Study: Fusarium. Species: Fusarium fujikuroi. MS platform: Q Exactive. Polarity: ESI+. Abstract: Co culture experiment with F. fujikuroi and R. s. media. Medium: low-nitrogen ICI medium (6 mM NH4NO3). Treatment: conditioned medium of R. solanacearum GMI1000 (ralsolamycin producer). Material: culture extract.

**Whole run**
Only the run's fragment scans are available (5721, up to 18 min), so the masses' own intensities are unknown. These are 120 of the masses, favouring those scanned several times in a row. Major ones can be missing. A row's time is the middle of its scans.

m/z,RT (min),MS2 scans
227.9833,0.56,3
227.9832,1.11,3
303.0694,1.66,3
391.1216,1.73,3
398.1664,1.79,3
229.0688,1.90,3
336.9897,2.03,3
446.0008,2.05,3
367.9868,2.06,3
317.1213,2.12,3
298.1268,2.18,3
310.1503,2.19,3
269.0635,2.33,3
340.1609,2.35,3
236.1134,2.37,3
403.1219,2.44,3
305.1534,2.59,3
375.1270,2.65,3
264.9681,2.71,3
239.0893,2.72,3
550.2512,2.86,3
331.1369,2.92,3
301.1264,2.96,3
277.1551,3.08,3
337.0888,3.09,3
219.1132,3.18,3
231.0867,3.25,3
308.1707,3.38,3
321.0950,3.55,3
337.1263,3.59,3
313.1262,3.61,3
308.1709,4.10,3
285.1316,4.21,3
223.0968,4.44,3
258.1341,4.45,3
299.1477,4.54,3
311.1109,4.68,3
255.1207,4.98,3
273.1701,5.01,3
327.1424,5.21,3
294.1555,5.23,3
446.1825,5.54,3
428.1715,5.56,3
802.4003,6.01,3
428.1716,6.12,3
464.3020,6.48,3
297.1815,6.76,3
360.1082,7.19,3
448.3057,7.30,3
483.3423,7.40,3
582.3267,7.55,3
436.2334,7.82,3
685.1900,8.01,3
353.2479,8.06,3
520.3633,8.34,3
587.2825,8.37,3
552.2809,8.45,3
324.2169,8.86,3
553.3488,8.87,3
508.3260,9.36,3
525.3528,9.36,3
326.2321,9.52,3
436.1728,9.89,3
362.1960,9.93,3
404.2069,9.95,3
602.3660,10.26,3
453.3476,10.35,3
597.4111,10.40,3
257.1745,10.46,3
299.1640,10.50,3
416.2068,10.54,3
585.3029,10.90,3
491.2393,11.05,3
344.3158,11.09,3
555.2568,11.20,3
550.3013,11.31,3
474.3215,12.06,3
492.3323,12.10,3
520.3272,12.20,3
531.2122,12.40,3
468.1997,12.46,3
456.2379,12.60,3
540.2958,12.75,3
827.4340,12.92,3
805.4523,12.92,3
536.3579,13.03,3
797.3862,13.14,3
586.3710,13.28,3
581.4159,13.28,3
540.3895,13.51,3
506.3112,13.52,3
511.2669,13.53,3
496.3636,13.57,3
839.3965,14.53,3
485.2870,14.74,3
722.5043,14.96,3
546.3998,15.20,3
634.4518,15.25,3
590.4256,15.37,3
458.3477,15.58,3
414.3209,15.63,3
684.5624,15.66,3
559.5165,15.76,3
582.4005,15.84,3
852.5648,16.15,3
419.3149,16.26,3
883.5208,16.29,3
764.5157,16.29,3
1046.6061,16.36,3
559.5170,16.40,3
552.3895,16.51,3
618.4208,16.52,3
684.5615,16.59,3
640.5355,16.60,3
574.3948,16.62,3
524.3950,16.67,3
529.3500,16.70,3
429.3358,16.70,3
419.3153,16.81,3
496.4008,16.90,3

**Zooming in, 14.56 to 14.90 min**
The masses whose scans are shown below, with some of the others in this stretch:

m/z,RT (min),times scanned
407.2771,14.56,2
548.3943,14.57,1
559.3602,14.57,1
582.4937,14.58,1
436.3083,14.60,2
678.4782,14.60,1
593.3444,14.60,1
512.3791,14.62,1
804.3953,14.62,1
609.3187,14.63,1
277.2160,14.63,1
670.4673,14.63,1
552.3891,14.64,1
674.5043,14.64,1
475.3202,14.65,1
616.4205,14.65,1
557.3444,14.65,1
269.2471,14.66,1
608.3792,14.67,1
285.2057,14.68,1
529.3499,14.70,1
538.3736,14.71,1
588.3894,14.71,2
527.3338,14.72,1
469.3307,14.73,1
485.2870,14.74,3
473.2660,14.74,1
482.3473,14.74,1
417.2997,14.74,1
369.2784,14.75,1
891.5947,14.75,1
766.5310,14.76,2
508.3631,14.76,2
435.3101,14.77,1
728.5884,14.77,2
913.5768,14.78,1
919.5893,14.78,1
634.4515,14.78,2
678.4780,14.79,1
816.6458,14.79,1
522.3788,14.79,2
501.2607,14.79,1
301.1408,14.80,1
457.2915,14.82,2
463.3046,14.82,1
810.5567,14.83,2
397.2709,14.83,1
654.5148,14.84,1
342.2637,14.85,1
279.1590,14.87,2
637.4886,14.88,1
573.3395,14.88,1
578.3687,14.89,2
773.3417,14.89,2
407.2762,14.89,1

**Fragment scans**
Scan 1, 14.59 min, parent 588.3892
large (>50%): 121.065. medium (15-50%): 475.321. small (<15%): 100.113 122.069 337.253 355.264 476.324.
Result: Likely formula C34H50O7 ([M+NH4]+, ion C34H54NO7+).
Candidates for C34H50O7 [M+NH4]+, with the chance of each: COc1ccc(COC(=O)CCC(C)C2CCC3C4C(OC(C)=O)CC5CC(O)CCC5(C)C4CC(O)C23C)cc1 (in silico): 0.08; COc1ccc(COC(=O)CCC(C)C2CCC3C4C(O)CC5CC(OC(C)=O)CCC5(C)C4CC(O)C23C)cc1 (in silico): 0.04; something else: 0.88

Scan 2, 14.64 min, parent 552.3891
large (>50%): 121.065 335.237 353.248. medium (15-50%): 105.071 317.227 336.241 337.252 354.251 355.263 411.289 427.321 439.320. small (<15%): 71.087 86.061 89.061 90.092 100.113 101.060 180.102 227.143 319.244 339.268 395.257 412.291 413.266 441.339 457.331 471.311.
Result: Tentative composition C31H54NO7+. Another ion of the same compound would help confirm this. Much of the strong signal is not assigned to this ion.

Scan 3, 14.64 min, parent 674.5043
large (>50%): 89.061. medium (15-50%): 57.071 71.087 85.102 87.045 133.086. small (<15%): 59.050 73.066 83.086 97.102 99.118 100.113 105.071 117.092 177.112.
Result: [M+NH4]+ of C33H68O12; a weak lead is CCCCCCCCCCCOCCOCCOCCOCCOCCOCCOCCOCCOCCOCCOCCO or something close to it.

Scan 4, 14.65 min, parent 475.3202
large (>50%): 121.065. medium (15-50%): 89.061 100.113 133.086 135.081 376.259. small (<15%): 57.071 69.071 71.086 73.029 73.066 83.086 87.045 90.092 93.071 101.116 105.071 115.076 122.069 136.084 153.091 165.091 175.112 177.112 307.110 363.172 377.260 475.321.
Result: Tentative formulas, best first: C24H47N2O5S+, score 0.21. Low-mass fragments fit 135.081 C9H11O+, 133.086 C6H13O3+, 121.065 C8H9O+, 100.113 C6H14N+, 89.061 C4H9O2+. Possible markers: 133.086 (polyethylene glycol unit), 89.061 (polyethylene glycol unit).

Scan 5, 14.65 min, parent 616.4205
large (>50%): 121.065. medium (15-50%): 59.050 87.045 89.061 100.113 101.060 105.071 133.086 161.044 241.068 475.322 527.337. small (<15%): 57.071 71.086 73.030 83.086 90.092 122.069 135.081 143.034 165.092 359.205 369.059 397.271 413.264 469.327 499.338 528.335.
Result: Low-mass fragments fit 121.065 C8H9O+, 105.071 C8H9+, 100.113 C6H14N+, 89.061 C4H9O2+, 87.045 C4H7O2+. Possible markers: 89.061 (polyethylene glycol unit).

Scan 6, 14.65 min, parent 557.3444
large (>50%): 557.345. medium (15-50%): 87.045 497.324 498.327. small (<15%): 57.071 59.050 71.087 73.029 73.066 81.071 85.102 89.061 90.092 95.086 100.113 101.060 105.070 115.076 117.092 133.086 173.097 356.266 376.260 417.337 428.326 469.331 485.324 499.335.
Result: Likely formula C31H50O7 ([M+Na]+, ion C31H50NaO7+).

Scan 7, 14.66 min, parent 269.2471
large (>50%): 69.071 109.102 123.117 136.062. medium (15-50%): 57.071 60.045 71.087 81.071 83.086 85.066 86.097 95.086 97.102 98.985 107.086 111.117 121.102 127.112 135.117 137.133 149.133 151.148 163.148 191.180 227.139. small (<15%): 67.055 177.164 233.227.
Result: Mass differences fit 2 H2O to 233.227. Low-mass fragments fit 137.133 C10H17+, 123.117 C9H15+, 109.102 C8H13+, 95.086 C7H11+, 83.086 C6H11+.

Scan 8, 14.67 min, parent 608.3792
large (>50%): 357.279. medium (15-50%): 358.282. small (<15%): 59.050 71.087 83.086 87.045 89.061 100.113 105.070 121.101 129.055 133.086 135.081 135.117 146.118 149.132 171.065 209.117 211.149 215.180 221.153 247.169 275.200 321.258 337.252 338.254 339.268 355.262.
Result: Ion formula C33H54NO9+; adduct and structure open. Class: Steroids and steroid derivatives. This scan alone may not settle the call.

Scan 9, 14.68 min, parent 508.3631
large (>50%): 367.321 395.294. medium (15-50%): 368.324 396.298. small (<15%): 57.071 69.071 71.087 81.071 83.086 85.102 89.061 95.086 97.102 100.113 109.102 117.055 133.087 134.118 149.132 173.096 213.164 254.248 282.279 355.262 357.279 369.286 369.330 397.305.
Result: Low-mass fragments fit 97.102 C7H13+, 95.086 C7H11+, 89.061 C4H9O2+, 85.102 C6H13+, 83.086 C6H11+.

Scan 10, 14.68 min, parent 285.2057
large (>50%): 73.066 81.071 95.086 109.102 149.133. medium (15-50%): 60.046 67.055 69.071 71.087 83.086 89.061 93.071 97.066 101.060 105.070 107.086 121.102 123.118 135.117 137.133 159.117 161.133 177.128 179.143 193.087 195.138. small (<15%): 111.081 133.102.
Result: Likely formula C16H28O4 ([M+H]+, ion C16H29O4+).
Candidates for C16H28O4 [M+H]+, with the chance of each: 1,6-dioxacyclooctadecane-7,18-dione, O=C1CCCCCCCCCCC(=O)OCCCCO1: 0.07; 3-methyl-1,5-dioxacycloheptadecane-6,17-dione, CC1COC(=O)CCCCCCCCCCC(=O)OC1: 0.06; something else: 0.87

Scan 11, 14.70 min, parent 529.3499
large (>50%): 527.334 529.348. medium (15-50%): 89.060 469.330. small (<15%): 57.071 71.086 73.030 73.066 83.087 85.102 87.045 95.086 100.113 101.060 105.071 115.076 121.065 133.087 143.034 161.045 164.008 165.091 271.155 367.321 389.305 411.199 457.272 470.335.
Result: Ion formula C30H50NaO6+; adduct and structure open.

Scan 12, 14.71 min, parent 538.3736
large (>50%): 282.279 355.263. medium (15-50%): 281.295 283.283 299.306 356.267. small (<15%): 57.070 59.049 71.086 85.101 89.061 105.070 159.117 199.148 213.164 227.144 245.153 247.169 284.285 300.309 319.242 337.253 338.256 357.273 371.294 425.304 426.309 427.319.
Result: Tentative composition C30H52NO7+.

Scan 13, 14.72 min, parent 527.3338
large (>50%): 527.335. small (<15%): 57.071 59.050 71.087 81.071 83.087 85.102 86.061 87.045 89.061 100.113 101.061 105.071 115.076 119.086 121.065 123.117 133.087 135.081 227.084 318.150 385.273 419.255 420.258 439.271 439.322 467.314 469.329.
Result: Mass differences fit C2H4O2 to 467.314. Low-mass fragments fit 121.065 C8H9O+, 105.071 C8H9+, 100.113 C6H14N+, 89.061 C4H9O2+, 86.061 C4H8NO+. Possible markers: 89.061 (polyethylene glycol unit).

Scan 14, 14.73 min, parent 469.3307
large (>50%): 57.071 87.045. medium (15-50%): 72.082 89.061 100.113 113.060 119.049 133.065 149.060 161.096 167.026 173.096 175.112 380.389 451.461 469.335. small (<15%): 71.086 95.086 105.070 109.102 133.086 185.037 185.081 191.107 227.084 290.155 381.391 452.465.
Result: Tentative composition C30H45O4+.

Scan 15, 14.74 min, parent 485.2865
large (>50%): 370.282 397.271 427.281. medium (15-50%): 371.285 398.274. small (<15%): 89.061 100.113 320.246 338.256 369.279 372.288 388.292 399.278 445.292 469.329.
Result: Tentative composition C27H42NaO6+. Another ion of the same compound would help confirm this.

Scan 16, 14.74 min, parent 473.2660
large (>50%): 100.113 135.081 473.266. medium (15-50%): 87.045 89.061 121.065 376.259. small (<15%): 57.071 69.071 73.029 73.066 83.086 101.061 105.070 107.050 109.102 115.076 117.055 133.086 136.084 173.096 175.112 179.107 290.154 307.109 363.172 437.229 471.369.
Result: Likely formula C26H42O5 ([M+K]+, ion C26H42KO5+). Class: Steroids and steroid derivatives. Another ion of the same compound would help confirm this.

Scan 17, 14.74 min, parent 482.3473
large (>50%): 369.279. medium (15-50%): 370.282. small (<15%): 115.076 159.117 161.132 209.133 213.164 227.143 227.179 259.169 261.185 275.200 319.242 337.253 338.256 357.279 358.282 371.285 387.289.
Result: [M+NH4]+ of C27H44O6; a weak lead is COC(=O)CCC(C)C1CCC2C3C(O)CC4CC(OC(C)=O)CCC4(C)C3CC(O)C12C or something close to it. Class: Steroids and steroid derivatives.
Candidates for C27H44O6 [M+NH4]+, with the chance of each: COC(=O)CCC(C)C1CCC2C3C(O)CC4CC(OC(C)=O)CCC4(C)C3CC(O)C12C: 0.16; COC(=O)CCC(C)C1CCC2C3C(OC(C)=O)CC4CC(O)CCC4(C)C3CC(O)C12C: 0.11; something else: 0.73

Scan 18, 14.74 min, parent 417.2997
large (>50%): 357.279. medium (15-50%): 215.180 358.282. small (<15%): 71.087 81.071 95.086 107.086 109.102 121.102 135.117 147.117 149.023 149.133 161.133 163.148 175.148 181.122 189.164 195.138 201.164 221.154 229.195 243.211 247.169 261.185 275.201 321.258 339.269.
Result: Tentative composition C26H41O4+.

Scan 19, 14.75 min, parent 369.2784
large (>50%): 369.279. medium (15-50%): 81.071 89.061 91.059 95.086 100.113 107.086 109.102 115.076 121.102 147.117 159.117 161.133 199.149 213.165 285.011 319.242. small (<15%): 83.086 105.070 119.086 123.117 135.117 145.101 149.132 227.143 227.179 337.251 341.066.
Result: Ion formula C25H37O2+; adduct and structure open.

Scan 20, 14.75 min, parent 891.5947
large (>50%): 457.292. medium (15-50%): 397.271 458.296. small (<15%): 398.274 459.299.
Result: Comes out with scan 16, and the two masses fit one molecule, C26H42O5, as [M+K]+ there and [2M+Na]+ here. The ion is then C52H84NaO10+.

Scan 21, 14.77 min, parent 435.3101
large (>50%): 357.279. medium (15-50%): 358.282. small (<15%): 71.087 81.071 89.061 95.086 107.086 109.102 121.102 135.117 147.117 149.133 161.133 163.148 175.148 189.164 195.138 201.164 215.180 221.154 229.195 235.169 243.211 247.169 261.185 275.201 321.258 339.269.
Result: Comes out with scan 16, and the two masses fit one molecule, C26H42O5, as [M+K]+ there and [M+H]+ here. The ion is then C26H43O5+.

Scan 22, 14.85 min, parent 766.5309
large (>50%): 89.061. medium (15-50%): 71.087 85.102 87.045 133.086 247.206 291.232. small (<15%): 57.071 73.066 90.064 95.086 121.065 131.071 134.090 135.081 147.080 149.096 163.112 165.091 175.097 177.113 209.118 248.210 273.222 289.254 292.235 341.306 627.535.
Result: [M+NH4]+ of C39H72O13; a weak lead is CCCCCCCCCc1ccc(OCCOCCOCCOCCOCCOCCOCCOCCOCCOCCOCCOCCO)cc1 or something close to it. Class: Phenol ethers.
Candidates for C39H72O13 [M+NH4]+, with the chance of each: CCCCCCCCCc1ccc(OCCOCCOCCOCCOCCOCCOCCOCCOCCOCCOCCOCCO)cc1: 0.34; CCCCCCC(C)(C)c1ccc(OCCOCCOCCOCCOCCOCCOCCOCCOCCOCCOCCOCCO)cc1: 0.10; CCC(C)CCC(CC)c1ccc(OCCOCCOCCOCCOCCOCCOCCOCCOCCOCCOCCOCCO)cc1: 0.06; CCCCC(CCCC)c1ccc(OCCOCCOCCOCCOCCOCCOCCOCCOCCOCCOCCOCCO)cc1: 0.03; something else: 0.47

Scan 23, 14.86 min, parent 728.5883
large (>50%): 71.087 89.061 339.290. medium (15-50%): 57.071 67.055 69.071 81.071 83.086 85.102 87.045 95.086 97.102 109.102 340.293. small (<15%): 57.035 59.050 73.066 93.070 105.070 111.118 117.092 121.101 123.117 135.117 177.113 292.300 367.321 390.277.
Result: [M+NH4]+ of C38H78O11; a weak lead is CCCCCCCCCCCCCCCCCCOCCOCCOCCOCCOCCOCCOCCOCCOCCOCCO or something close to it.
Candidates for C38H78O11 [M+NH4]+, with the chance of each: CCCCCCCCCCCCCCCCCCOCCOCCOCCOCCOCCOCCOCCOCCOCCOCCO: 0.17; something else: 0.83

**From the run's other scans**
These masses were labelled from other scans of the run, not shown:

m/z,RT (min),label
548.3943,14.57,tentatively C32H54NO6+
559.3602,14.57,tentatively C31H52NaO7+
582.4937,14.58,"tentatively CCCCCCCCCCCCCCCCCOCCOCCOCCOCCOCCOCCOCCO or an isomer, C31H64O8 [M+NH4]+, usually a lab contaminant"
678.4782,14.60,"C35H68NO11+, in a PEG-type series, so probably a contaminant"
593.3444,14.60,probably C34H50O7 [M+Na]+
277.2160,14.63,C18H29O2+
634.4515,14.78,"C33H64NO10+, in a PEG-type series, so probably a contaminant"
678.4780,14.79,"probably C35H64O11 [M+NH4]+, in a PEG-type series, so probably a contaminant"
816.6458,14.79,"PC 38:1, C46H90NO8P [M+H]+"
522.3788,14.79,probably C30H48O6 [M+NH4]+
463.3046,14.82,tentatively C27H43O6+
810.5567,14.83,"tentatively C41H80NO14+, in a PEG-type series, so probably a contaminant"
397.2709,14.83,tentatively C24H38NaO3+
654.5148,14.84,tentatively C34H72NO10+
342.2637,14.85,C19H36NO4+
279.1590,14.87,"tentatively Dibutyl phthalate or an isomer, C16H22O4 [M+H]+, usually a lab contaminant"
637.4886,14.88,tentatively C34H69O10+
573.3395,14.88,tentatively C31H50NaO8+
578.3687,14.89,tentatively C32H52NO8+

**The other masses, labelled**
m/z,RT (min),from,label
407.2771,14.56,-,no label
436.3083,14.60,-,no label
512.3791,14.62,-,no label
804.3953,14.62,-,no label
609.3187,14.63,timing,probably [M+K]+ of the molecule that gives 593.3444 (C34H50O7)
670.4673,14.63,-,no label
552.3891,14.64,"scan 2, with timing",probably [M+NH4]+ of the molecule that gives 557.3444 (C31H50O7)
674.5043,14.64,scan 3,"tentatively CCCCCCCCCCCOCCOCCOCCOCCOCCOCCOCCOCCOCCOCCOCCO or an isomer, C33H68O12 [M+NH4]+, usually a lab contaminant"
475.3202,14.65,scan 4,no label
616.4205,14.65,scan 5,no label
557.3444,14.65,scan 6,probably C31H50O7 [M+Na]+
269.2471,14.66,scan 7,no label
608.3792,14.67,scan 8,probably C33H54NO9+
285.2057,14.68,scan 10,probably C16H28O4 [M+H]+
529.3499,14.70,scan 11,probably C30H50NaO6+
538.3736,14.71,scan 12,tentatively C30H52NO7+
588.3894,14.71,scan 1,probably C34H50O7 [M+NH4]+
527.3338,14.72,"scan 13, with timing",probably [M+Na]+ of the molecule that gives 522.3788 (C30H48O6)
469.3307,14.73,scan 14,tentatively C30H45O4+
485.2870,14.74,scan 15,tentatively C27H42NaO6+
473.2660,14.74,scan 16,probably C26H42O5 [M+K]+
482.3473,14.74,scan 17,"tentatively COC(=O)CCC(C)C1CCC2C3C(O)CC4CC(OC(C)=O)CCC4(C)C3CC(O)C12C or an isomer, C27H44O6 [M+NH4]+"
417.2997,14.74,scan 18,tentatively C26H41O4+
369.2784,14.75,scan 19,C25H37O2+
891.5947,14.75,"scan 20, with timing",probably [2M+Na]+ of the molecule that gives 473.2660 (C26H42O5)
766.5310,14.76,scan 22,"tentatively CCCCCCCCCc1ccc(OCCOCCOCCOCCOCCOCCOCCOCCOCCOCCOCCOCCO)cc1 or an isomer, C39H72O13 [M+NH4]+, usually a lab contaminant"
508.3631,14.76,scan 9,no label
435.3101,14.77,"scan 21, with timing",probably [M+H]+ of the molecule that gives 473.2660 (C26H42O5)
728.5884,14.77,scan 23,"tentatively CCCCCCCCCCCCCCCCCCOCCOCCOCCOCCOCCOCCOCCOCCOCCOCCO or an isomer, C38H78O11 [M+NH4]+, usually a lab contaminant"
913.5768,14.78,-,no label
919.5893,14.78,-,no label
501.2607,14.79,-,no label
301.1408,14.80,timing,"probably [M+Na]+ of the molecule that gives 279.1590 (tentatively Dibutyl phthalate or an isomer), usually a lab contaminant"
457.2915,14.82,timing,probably [M+Na]+ of the molecule that gives 473.2660 (C26H42O5)
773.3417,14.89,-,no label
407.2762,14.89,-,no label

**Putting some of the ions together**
- At 14.60 min, 2 masses probably come from one molecule, C34H50O7: 593.3444 [M+Na]+ and 609.3187 [M+K]+.
- At 14.65 min, 2 masses probably come from one molecule, C31H50O7: 557.3444 [M+Na]+ and 552.3891 [M+NH4]+.
- At 14.74 min, 4 masses probably come from one molecule, C26H42O5: 473.2660 [M+K]+, 435.3101 [M+H]+, 457.2915 [M+Na]+ and 891.5947 [2M+Na]+.
- At 14.79 min, 2 masses probably come from one molecule, C30H48O6: 522.3788 [M+NH4]+ and 527.3338 [M+Na]+.
- At 14.87 min, 2 masses probably come from one molecule, tentatively Dibutyl phthalate or an isomer (C16H22O4), usually a lab contaminant: 279.1590 [M+H]+ and 301.1408 [M+Na]+.